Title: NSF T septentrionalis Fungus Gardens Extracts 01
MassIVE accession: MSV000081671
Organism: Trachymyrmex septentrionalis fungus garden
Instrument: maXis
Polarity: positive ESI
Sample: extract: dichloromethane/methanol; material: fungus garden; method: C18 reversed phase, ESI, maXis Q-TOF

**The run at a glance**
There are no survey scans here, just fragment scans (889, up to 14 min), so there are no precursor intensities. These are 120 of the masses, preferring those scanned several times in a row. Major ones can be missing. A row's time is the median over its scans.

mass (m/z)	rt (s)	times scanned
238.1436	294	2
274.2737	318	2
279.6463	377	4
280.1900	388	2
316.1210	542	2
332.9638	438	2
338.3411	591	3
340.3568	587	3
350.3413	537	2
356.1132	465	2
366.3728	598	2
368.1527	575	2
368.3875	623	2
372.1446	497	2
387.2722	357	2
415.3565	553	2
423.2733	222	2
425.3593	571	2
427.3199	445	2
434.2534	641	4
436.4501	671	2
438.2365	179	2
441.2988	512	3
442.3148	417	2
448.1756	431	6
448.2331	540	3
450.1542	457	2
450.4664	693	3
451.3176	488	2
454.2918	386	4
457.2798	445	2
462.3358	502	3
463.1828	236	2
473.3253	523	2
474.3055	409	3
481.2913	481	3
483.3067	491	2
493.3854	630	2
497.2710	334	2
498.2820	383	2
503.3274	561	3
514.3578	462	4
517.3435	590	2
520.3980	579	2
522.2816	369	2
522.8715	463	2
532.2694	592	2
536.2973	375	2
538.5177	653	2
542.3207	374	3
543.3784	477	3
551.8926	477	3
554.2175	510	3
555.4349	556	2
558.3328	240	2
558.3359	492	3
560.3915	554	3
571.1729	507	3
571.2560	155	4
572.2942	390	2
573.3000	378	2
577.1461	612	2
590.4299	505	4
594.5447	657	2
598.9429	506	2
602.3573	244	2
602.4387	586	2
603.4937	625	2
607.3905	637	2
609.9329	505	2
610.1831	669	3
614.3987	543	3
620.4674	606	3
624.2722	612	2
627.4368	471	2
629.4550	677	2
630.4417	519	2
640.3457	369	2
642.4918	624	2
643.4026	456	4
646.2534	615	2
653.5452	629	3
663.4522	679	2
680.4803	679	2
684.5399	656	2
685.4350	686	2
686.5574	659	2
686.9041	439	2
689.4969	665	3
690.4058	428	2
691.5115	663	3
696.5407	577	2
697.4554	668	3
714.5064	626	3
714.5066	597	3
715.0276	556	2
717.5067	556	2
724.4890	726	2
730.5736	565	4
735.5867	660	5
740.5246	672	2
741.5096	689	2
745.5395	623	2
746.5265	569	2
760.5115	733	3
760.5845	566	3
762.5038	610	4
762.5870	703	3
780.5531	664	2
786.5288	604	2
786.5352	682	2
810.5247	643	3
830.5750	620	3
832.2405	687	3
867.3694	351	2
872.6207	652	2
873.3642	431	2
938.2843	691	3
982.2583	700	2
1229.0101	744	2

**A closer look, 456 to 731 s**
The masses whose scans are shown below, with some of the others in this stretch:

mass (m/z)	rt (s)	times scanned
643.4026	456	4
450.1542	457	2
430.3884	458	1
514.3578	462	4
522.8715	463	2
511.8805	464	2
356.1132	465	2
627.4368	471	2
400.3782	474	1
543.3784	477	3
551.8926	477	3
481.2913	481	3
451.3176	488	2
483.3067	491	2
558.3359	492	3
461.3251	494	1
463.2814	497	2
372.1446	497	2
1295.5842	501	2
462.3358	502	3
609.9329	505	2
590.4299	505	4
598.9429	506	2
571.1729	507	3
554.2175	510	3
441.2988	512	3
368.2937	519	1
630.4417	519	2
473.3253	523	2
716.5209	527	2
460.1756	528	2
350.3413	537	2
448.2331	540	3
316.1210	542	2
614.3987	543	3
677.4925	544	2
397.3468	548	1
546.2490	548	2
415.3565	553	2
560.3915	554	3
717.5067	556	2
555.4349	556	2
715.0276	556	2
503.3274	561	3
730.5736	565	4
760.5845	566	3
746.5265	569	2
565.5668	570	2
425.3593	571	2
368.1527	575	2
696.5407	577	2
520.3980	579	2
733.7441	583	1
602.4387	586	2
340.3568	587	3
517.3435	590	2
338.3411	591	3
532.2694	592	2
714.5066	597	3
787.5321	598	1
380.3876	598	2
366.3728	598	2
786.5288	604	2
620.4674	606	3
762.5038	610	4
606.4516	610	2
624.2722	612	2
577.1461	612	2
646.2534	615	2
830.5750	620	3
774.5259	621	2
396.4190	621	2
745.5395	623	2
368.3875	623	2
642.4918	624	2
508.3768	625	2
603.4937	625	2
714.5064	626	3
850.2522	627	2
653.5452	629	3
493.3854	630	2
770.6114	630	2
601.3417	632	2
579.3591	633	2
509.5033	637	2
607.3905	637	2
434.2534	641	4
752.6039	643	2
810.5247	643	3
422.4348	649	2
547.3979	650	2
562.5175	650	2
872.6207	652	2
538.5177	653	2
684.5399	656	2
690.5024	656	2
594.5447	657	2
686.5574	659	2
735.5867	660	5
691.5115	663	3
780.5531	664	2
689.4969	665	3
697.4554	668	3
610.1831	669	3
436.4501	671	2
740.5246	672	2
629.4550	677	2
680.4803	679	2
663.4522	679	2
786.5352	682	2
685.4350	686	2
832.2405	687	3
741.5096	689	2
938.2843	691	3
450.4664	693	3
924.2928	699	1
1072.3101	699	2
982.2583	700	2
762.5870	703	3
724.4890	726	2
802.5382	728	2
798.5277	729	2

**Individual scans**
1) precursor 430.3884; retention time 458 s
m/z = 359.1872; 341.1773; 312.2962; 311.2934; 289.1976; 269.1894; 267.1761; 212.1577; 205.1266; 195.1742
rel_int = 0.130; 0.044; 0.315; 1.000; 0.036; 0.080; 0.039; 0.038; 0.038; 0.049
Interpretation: Ion formula probably C25H52NO4+. Estimated probability 0.84.
Fragment ions: m/z 195.1742 C13H23O+ | m/z 311.2934 C20H39O2+

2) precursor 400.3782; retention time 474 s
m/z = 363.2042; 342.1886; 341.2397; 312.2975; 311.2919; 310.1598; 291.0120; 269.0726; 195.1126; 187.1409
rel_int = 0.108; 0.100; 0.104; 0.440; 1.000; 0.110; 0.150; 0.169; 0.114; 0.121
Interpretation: Ion formula probably C24H50NO3+. Much of the strong signal is not assigned to this ion.

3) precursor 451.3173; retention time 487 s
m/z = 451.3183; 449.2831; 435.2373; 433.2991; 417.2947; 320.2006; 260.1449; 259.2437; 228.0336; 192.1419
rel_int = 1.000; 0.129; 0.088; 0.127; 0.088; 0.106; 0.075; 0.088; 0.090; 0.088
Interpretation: Ion formula C28H44NaO3+; adduct and structure open. This ion alone may not settle the call.

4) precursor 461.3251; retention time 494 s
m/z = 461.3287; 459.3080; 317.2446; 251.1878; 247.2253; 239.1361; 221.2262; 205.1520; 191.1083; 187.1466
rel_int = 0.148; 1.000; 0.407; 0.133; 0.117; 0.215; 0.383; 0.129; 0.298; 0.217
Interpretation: Ion formula probably C28H45O5+.

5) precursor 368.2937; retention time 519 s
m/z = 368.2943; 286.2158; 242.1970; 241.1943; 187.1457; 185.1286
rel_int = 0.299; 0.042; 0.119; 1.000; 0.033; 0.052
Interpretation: Ion formula C25H38NO+; adduct and structure open. Estimated probability 1.00.
Fragment ions: m/z 241.1943 C18H25+ | m/z 286.2158 C19H28NO+ (C6H10 lost) | m/z 368.2943 C25H38NO+ precursor

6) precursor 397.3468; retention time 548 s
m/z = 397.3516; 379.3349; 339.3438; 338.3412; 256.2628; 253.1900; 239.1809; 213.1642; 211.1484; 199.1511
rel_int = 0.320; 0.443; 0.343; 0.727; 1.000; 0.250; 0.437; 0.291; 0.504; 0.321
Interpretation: Ion formula probably C28H45O+. Much of the strong signal is not assigned to this ion.

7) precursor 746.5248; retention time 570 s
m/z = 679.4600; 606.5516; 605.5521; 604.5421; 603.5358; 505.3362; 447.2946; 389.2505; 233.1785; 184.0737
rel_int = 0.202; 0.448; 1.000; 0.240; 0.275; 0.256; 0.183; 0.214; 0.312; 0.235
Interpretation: Ion formula probably C36H76NO14+. This spectrum alone may not be enough to confirm it.

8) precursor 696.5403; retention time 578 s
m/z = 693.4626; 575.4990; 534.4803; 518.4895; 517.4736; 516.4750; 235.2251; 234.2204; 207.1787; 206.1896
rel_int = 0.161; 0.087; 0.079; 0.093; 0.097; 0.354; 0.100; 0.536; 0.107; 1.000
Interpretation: Likely formula C40H73NO8 ([M+H]+, ion C40H74NO8+). Estimated probability 0.92. Likely class: Sphingolipids.
Fragment ions: m/z 206.1896 C14H24N+ | m/z 234.2204 C16H28N+

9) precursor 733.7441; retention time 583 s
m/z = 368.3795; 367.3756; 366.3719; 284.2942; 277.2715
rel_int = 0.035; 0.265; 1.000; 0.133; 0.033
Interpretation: Ion formula probably C48H95N2O2+. The selected precursor is its M+2 isotope peak. Estimated probability 0.69.

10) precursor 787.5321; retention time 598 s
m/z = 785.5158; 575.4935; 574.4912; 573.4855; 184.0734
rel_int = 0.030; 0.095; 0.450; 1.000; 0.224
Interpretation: Probably PS 36:3, C42H76NO10P, as [M+H]+. The selected precursor is its M+1 isotope peak. Estimated probability 0.79.

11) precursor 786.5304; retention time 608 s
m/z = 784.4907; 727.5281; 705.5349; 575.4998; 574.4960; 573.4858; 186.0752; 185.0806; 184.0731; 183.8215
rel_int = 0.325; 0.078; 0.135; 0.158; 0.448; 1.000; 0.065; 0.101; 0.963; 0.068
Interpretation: Probably PS 36:3, C42H76NO10P, as [M+H]+. Estimated probability 0.82.
Fragment ions: m/z 184.0731 C5H15NO4P+ | m/z 185.0806 C9H13O4+ | m/z 573.4858 C37H65O4+ | m/z 727.5281 C41H76O8P+ (CHNO2 lost)

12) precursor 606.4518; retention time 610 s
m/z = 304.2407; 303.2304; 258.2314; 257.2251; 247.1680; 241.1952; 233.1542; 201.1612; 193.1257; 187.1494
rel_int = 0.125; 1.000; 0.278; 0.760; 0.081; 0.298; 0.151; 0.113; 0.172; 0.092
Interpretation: Ion formula probably C39H60NO4+. This scan alone may not settle the call. Estimated probability 0.84.
Fragment ions: m/z 233.1542 C15H21O2+ | m/z 241.1952 C18H25+ | m/z 247.1680 C16H23O2+ | m/z 257.2251 C19H29+ | m/z 303.2304 C20H31O2+ | m/z 304.2407 C20H32O2+•

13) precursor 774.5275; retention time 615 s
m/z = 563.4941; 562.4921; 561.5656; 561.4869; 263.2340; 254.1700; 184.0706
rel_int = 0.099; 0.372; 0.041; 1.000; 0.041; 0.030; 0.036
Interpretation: Ion formula probably C41H77NO10P+. This scan alone may not settle the call. Estimated probability 0.74.
Fragment ions: m/z 561.4869 C36H65O4+

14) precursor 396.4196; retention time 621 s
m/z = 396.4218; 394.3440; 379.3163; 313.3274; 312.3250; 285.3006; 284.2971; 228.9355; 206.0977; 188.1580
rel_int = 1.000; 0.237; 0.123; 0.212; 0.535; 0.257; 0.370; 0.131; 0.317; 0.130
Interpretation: Ion formula probably C26H54NO+.

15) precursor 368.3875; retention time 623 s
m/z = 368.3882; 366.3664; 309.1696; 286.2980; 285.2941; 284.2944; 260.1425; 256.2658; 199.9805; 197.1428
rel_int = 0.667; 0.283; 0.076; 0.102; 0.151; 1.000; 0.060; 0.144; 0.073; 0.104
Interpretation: Ion formula probably C24H50NO+. This scan alone may not settle the call. Estimated probability 0.86.
Ranked candidates for C24H49NO [M+H]+: N-hexyloctadecanamide, CCCCCCCCCCCCCCCCCC(=O)NCCCCCC (14%) | not listed (86%)
Fragment ions: m/z 284.2944 C18H38NO+ (C6H12 lost) | m/z 368.3882 C24H50NO+ precursor

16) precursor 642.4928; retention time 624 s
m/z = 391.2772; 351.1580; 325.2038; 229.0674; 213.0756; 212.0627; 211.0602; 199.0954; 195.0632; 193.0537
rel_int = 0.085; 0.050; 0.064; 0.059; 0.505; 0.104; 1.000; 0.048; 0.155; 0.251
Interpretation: Likely formula C36H64O8 ([M+NH4]+, ion C36H68NO8+). This ion alone may not settle the call. Estimated probability 0.75.
Fragment ions: m/z 199.0954 C10H15O4+ | m/z 211.0602 C10H11O5+ | m/z 213.0756 C10H13O5+

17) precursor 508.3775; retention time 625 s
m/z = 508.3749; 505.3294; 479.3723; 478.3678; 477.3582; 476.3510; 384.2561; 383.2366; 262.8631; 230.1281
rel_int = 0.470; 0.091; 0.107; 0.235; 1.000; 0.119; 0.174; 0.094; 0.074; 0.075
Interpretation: Ion formula probably C33H50NO3+. This ion alone may not settle the call. Estimated probability 0.53.
Fragment ions: m/z 476.3510 C32H46NO2+ (CH4O lost) | m/z 477.3582 C32H47NO2+• | m/z 478.3678 C32H48NO2+ (CH2O lost) | m/z 508.3749 C33H50NO3+ precursor

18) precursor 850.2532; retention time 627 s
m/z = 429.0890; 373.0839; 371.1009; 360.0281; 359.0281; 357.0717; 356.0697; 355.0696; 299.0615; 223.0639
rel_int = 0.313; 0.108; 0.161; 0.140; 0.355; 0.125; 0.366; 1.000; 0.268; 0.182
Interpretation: Reads as siloxane background ion. Estimated probability 0.95.

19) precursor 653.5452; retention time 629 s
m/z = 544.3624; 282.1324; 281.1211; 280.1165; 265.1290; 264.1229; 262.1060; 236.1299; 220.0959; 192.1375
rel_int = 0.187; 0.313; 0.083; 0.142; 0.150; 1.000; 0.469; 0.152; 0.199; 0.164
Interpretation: Ion formula probably C38H73N2O6+. This ion alone may not settle the call. Estimated probability 0.59.
Fragment ions: m/z 192.1375 C12H18NO+ | m/z 220.0959 C12H14NO3+ | m/z 236.1299 C16H16N2+• | m/z 262.1060 C14H16NO4+ | m/z 264.1229 C14H18NO4+ | m/z 280.1165 C14H18NO5+ | m/z 282.1324 C14H20NO5+

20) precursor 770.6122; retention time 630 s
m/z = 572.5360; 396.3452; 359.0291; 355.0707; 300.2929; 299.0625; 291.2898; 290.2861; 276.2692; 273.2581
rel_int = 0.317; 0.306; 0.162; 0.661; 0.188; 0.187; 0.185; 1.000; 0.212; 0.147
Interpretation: Ion formula probably C44H84NO9+.

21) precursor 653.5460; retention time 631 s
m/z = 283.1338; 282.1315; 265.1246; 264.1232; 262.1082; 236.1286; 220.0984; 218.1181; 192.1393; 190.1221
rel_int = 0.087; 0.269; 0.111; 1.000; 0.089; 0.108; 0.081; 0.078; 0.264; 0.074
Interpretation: Ion formula probably C38H73N2O6+. This ion alone may not settle the call. Estimated probability 0.71.
Fragment ions: m/z 190.1221 C12H16NO+ | m/z 218.1181 C13H16NO2+ | m/z 236.1286 C13H18NO3+ | m/z 262.1082 C14H16NO4+ | m/z 264.1232 C14H18NO4+

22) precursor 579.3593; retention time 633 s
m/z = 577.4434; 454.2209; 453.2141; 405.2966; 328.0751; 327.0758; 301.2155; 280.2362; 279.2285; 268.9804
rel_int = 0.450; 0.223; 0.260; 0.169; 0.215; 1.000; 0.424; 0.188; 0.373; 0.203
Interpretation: Ion formula probably C36H52O4P+. This scan alone may not settle the call. Much of the strong signal is not assigned to this ion.

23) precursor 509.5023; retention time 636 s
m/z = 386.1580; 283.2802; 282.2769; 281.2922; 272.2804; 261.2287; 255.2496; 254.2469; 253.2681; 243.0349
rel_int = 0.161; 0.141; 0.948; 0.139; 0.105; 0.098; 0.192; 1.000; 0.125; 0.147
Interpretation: Ion formula C32H65N2O2+; adduct and structure open. This scan alone may not settle the call.

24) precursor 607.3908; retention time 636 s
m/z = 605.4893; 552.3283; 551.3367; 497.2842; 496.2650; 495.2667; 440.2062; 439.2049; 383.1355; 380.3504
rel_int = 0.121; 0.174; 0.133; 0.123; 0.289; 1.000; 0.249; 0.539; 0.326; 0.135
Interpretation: Ion formula probably C38H56O4P+.

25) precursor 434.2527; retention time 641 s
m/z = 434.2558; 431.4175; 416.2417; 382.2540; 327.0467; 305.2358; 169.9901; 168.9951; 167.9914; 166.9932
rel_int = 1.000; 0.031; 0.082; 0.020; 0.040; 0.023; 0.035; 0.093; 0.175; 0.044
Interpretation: Ion formula probably C24H36NO6+. This scan alone may not settle the call.

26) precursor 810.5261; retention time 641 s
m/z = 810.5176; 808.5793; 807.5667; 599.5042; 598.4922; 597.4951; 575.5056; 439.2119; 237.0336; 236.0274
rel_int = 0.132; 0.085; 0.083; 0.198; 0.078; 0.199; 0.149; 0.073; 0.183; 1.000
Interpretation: Ion formula probably C42H78NNaO10P+.

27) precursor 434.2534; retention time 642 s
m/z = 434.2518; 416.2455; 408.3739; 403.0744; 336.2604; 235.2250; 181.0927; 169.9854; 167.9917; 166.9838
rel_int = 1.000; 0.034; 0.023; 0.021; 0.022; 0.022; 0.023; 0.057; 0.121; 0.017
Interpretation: Ion formula probably C24H36NO6+. This scan alone may not settle the call.

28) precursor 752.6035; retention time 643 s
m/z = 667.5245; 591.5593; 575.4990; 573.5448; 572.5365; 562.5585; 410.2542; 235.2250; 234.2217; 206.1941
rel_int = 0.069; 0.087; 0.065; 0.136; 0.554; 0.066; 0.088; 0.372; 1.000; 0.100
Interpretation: Likely formula C44H81NO8 ([M+H]+, ion C44H82NO8+). Estimated probability 0.98. Likely class: Sphingolipids.
Fragment ions: m/z 234.2217 C16H28N+ | m/z 410.2542 C22H36NO6+ | m/z 573.5448 C35H73O5+

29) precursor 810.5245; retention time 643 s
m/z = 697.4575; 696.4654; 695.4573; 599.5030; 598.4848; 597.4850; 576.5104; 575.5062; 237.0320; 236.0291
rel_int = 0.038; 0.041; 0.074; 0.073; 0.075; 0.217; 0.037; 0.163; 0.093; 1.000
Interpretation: Likely formula C42H78NO10P ([M+Na]+, ion C42H78NNaO10P+). Estimated probability 0.93. Likely class: Glycerophospholipids.
Ranked candidates for C42H78NO10P [M+Na]+: CCCCCC=CCC=CCCCCCCCC(=O)OC(COC(=O)CCCCCCCCCCCCCCC)COP(=O)(O)OCCNC(C)C(=O)O (46%) | not listed (54%)
Fragment ions: m/z 236.0291 C5H12NNaO6P+ | m/z 575.5062 C40H65NO+•

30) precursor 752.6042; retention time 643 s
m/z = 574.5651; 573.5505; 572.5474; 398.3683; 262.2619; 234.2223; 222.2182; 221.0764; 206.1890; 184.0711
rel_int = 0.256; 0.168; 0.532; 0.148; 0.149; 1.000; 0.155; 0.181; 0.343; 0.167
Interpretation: Likely formula C44H81NO8 ([M+H]+, ion C44H82NO8+).

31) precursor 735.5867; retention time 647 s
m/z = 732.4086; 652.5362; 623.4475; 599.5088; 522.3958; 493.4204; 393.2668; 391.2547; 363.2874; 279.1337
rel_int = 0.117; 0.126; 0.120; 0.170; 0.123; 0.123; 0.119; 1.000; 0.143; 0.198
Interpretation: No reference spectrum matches. Tentative formulas, best first: C43H79N2O7+, score 0.27.

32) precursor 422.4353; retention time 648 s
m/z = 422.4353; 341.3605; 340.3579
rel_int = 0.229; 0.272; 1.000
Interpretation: [M+H]+ of C28H55NO; probably N-cyclohexyldocosanamide, CCCCCCCCCCCCCCCCCCCCCC(=O)NC1CCCCC1 or a near isomer. Estimated probability 0.74. Likely class: Fatty Acyls.
Fragment ions: m/z 340.3579 C22H46NO+ (C6H10 lost) | m/z 422.4353 C28H56NO+ precursor

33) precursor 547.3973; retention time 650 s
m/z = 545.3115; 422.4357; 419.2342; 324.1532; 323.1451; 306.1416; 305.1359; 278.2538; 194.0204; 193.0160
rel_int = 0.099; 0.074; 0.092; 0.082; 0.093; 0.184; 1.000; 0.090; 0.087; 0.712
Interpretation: Ion formula C33H55O6+; adduct and structure open. This scan alone may not settle the call.

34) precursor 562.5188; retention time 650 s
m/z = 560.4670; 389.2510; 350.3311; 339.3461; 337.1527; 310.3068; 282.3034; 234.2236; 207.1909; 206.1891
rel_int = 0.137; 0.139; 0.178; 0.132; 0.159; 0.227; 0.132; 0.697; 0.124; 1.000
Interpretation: Ion formula probably C36H68NO3+.

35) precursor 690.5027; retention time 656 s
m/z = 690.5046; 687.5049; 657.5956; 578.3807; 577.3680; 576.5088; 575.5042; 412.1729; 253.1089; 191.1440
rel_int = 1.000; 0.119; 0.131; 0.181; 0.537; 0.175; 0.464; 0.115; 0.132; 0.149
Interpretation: Ion formula probably C37H73NO8P+. This scan alone may not settle the call.

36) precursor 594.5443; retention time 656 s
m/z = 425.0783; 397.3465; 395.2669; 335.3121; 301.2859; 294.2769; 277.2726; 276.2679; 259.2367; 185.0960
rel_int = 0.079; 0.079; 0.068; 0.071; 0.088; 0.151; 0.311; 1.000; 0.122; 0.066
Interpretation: Ion formula C37H72NO4+; adduct and structure open. Estimated probability 0.94.
Fragment ions: m/z 185.0960 C13H13O+ | m/z 276.2679 C19H34N+

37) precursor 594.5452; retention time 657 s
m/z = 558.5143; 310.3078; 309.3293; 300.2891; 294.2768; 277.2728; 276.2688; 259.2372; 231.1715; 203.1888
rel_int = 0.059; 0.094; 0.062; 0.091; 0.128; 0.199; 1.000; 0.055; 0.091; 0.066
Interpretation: A weak lead: Cer 37:2;O3, C37H71NO4, [M+H]+. Estimated probability 0.58.
Fragment ions: m/z 276.2688 C19H34N+ | m/z 300.2891 C18H38NO2+

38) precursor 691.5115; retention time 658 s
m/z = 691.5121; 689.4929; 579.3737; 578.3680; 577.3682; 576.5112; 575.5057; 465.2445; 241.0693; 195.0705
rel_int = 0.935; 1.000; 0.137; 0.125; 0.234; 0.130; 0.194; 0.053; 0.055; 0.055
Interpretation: Ion formula probably C39H72NaO8+. This ion alone may not settle the call.

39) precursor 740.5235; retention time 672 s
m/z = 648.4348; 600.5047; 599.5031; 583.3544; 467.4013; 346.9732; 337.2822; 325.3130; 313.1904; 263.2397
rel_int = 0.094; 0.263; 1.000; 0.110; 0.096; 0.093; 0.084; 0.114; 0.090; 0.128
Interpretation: Ion formula C41H75NO8P+; adduct and structure open. Estimated probability 0.99. Likely class: Glycerophospholipids.
Fragment ions: m/z 599.5031 C39H67O4+

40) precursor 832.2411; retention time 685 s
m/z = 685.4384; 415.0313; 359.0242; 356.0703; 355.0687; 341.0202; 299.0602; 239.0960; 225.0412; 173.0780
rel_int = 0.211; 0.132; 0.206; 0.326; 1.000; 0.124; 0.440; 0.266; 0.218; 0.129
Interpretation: Reads as siloxane background ion. This scan alone may not settle the call. Estimated probability 0.93.

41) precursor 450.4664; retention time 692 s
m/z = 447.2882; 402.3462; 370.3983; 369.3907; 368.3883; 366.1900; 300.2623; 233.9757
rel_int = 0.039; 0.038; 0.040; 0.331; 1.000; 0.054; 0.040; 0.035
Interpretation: Likely formula C30H59NO ([M+H]+, ion C30H60NO+). Estimated probability 0.75. Likely class: Fatty Acyls. This scan alone may not settle the call.
Fragment ions: m/z 368.3883 C24H50NO+ (C6H10 lost)

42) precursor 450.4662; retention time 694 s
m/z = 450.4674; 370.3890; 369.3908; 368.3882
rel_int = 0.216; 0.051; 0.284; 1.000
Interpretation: Likely formula C30H59NO ([M+H]+, ion C30H60NO+). Estimated probability 0.80. Likely class: Fatty Acyls.
Fragment ions: m/z 368.3882 C24H50NO+ (C6H10 lost) | m/z 450.4674 C30H60NO+ precursor

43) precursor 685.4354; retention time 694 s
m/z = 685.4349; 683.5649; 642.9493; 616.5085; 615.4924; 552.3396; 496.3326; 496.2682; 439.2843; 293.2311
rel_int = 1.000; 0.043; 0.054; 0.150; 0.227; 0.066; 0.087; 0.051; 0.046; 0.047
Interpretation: Ion formula probably C42H63NaO4P+. This ion alone may not settle the call.

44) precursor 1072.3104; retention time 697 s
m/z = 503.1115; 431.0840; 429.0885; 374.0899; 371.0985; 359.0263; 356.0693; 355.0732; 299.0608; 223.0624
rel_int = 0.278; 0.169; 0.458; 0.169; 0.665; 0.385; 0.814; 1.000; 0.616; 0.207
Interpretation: Reads as siloxane background ion. This scan alone may not settle the call. Estimated probability 0.93.

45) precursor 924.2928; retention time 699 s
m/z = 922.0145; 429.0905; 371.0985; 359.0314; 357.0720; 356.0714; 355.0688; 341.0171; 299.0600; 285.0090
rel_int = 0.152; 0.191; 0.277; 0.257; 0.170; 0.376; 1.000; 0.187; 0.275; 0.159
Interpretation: Reads as siloxane background ion. Estimated probability 0.95.

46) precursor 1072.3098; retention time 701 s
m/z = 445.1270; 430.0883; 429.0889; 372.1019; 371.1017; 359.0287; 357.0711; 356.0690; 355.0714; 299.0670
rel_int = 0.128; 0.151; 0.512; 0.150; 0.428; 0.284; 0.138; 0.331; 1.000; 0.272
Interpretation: Reads as siloxane background ion. Estimated probability 0.95.

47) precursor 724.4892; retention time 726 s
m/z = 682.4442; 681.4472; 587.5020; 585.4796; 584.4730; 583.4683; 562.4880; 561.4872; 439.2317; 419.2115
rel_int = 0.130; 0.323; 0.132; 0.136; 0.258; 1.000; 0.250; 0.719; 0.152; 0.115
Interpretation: Likely formula C38H72NO8P ([M+Na]+, ion C38H72NNaO8P+). Estimated probability 0.75. Likely class: Glycerophospholipids.
Fragment ions: m/z 583.4683 C36H64NaO4+ | m/z 587.5020 C36H68NaO4+ | m/z 681.4472 C36H67NaO8P+ (C2H5N lost) | m/z 682.4442 C35H66NNaO8P+ (C3H6 lost)

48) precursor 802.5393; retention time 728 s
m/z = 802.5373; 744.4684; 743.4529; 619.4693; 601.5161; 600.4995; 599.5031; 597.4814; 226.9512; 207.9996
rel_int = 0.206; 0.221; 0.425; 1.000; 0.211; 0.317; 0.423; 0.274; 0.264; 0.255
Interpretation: A weak lead: PC 36:5, C44H78NO8P, [M+Na]+. This scan alone may not settle the call. Estimated probability 0.68.
Fragment ions: m/z 600.4995 C38H66NO4+ | m/z 744.4684 C41H70NaO8P+• | m/z 802.5373 C44H78NNaO8P+ precursor

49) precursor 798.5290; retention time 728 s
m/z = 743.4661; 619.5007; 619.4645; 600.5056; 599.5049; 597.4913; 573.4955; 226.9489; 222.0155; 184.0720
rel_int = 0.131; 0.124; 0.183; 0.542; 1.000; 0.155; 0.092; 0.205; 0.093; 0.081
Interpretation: Ion formula probably C43H77NO10P+. This scan alone may not settle the call. Estimated probability 0.72.
Fragment ions: m/z 222.0155 C6H9NO6P+ | m/z 597.4913 C42H63NO+•

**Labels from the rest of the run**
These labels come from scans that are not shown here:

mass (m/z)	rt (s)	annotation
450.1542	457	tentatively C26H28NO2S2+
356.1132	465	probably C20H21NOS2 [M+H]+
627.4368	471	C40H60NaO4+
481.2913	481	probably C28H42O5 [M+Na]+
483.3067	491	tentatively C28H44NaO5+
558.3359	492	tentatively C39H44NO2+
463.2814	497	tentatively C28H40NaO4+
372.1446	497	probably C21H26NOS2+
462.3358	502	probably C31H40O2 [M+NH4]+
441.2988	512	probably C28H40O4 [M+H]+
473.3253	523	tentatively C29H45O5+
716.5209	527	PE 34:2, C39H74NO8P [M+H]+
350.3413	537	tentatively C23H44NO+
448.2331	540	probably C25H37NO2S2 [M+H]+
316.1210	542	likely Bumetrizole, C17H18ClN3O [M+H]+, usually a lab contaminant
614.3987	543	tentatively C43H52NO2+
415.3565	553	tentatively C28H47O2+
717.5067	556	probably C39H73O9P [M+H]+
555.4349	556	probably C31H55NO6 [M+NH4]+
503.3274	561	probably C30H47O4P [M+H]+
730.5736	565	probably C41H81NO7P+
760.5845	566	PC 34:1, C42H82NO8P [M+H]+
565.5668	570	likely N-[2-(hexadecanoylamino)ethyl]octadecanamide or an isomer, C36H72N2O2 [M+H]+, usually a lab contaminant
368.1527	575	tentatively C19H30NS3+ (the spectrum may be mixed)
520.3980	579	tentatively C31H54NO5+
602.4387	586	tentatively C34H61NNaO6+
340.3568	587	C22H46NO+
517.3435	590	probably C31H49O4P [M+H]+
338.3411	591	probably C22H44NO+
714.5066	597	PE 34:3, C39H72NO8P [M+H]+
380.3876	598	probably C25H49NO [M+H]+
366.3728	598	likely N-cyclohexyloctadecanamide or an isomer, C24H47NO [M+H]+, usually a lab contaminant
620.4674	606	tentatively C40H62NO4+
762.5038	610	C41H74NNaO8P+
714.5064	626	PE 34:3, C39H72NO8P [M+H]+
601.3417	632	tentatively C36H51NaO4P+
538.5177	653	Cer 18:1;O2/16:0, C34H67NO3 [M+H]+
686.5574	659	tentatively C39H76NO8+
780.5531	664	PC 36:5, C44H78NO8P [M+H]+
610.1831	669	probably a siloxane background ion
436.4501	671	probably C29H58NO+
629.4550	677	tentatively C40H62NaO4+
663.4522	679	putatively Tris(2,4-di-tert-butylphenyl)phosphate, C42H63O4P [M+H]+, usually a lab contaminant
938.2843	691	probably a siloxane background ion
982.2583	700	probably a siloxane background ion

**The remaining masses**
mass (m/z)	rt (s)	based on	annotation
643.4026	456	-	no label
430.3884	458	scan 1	tentatively C25H52NO4+
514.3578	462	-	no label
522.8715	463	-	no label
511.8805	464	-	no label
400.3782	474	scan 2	tentatively C24H50NO3+ (the spectrum may be mixed)
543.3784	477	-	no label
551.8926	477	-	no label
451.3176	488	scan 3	probably C28H44NaO3+
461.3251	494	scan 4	tentatively C28H45O5+
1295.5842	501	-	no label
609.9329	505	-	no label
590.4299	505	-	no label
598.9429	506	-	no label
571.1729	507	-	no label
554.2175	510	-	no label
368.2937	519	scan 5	C25H38NO+
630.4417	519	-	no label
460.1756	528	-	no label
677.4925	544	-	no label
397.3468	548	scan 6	tentatively C28H45O+ (the spectrum may be mixed)
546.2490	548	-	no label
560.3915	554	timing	probably [M+Na]+ of the molecule that gives 555.4349 (C31H55NO6)
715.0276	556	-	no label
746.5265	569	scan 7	tentatively C36H76NO14+
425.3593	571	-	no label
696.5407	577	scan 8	probably C40H73NO8 [M+H]+
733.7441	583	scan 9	perhaps an isotope peak of C48H95N2O2+
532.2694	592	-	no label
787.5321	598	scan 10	perhaps an isotope peak of C42H77NO10P+
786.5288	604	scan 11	likely PS 36:3, C42H76NO10P [M+H]+
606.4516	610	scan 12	tentatively C39H60NO4+
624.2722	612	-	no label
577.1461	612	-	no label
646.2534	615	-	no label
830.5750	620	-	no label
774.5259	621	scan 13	tentatively C41H77NO10P+
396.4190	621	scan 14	tentatively C26H54NO+
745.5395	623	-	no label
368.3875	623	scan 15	tentatively C24H50NO+
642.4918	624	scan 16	probably C36H64O8 [M+NH4]+
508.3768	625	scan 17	tentatively C33H50NO3+
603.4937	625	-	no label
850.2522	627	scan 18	probably a siloxane background ion
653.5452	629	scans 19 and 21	tentatively C38H73N2O6+
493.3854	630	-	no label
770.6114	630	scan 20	tentatively C44H84NO9+
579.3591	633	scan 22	tentatively C36H52O4P+ (the spectrum may be mixed)
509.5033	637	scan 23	probably C32H65N2O2+
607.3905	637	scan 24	tentatively C38H56O4P+
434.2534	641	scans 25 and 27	tentatively C24H36NO6+
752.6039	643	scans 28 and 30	probably C44H81NO8 [M+H]+
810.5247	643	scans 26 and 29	probably C42H78NO10P [M+Na]+
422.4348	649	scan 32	likely N-cyclohexyldocosanamide or an isomer, C28H55NO [M+H]+, usually a lab contaminant
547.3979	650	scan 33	probably C33H55O6+
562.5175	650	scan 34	tentatively C36H68NO3+
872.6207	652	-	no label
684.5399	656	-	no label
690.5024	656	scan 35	tentatively C37H73NO8P+
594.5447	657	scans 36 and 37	tentatively Cer 37:2;O3, C37H71NO4 [M+H]+
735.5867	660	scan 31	no label
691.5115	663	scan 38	tentatively C39H72NaO8+
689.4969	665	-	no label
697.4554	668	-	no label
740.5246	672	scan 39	C41H75NO8P+
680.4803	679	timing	probably [M+NH4]+ of the molecule that gives 663.4522 (putatively Tris(2,4-di-tert-butylphenyl)phosphate), usually a lab contaminant
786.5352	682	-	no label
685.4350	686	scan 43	tentatively C42H63NaO4P+
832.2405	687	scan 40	probably a siloxane background ion
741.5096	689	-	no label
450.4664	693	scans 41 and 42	probably C30H59NO [M+H]+
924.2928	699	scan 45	probably a siloxane background ion
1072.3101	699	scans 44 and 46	probably a siloxane background ion
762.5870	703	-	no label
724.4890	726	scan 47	probably C38H72NO8P [M+Na]+
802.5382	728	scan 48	tentatively PC 36:5, C44H78NO8P [M+Na]+
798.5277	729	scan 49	tentatively C43H77NO10P+

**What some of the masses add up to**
- At 556 s, 2 masses probably come from one molecule, C31H55NO6: 555.4349 [M+NH4]+ and 560.3915 [M+Na]+.
- At 679 s, 2 masses probably come from one molecule, putatively Tris(2,4-di-tert-butylphenyl)phosphate (C42H63O4P), usually a lab contaminant: 663.4522 [M+H]+ and 680.4803 [M+NH4]+.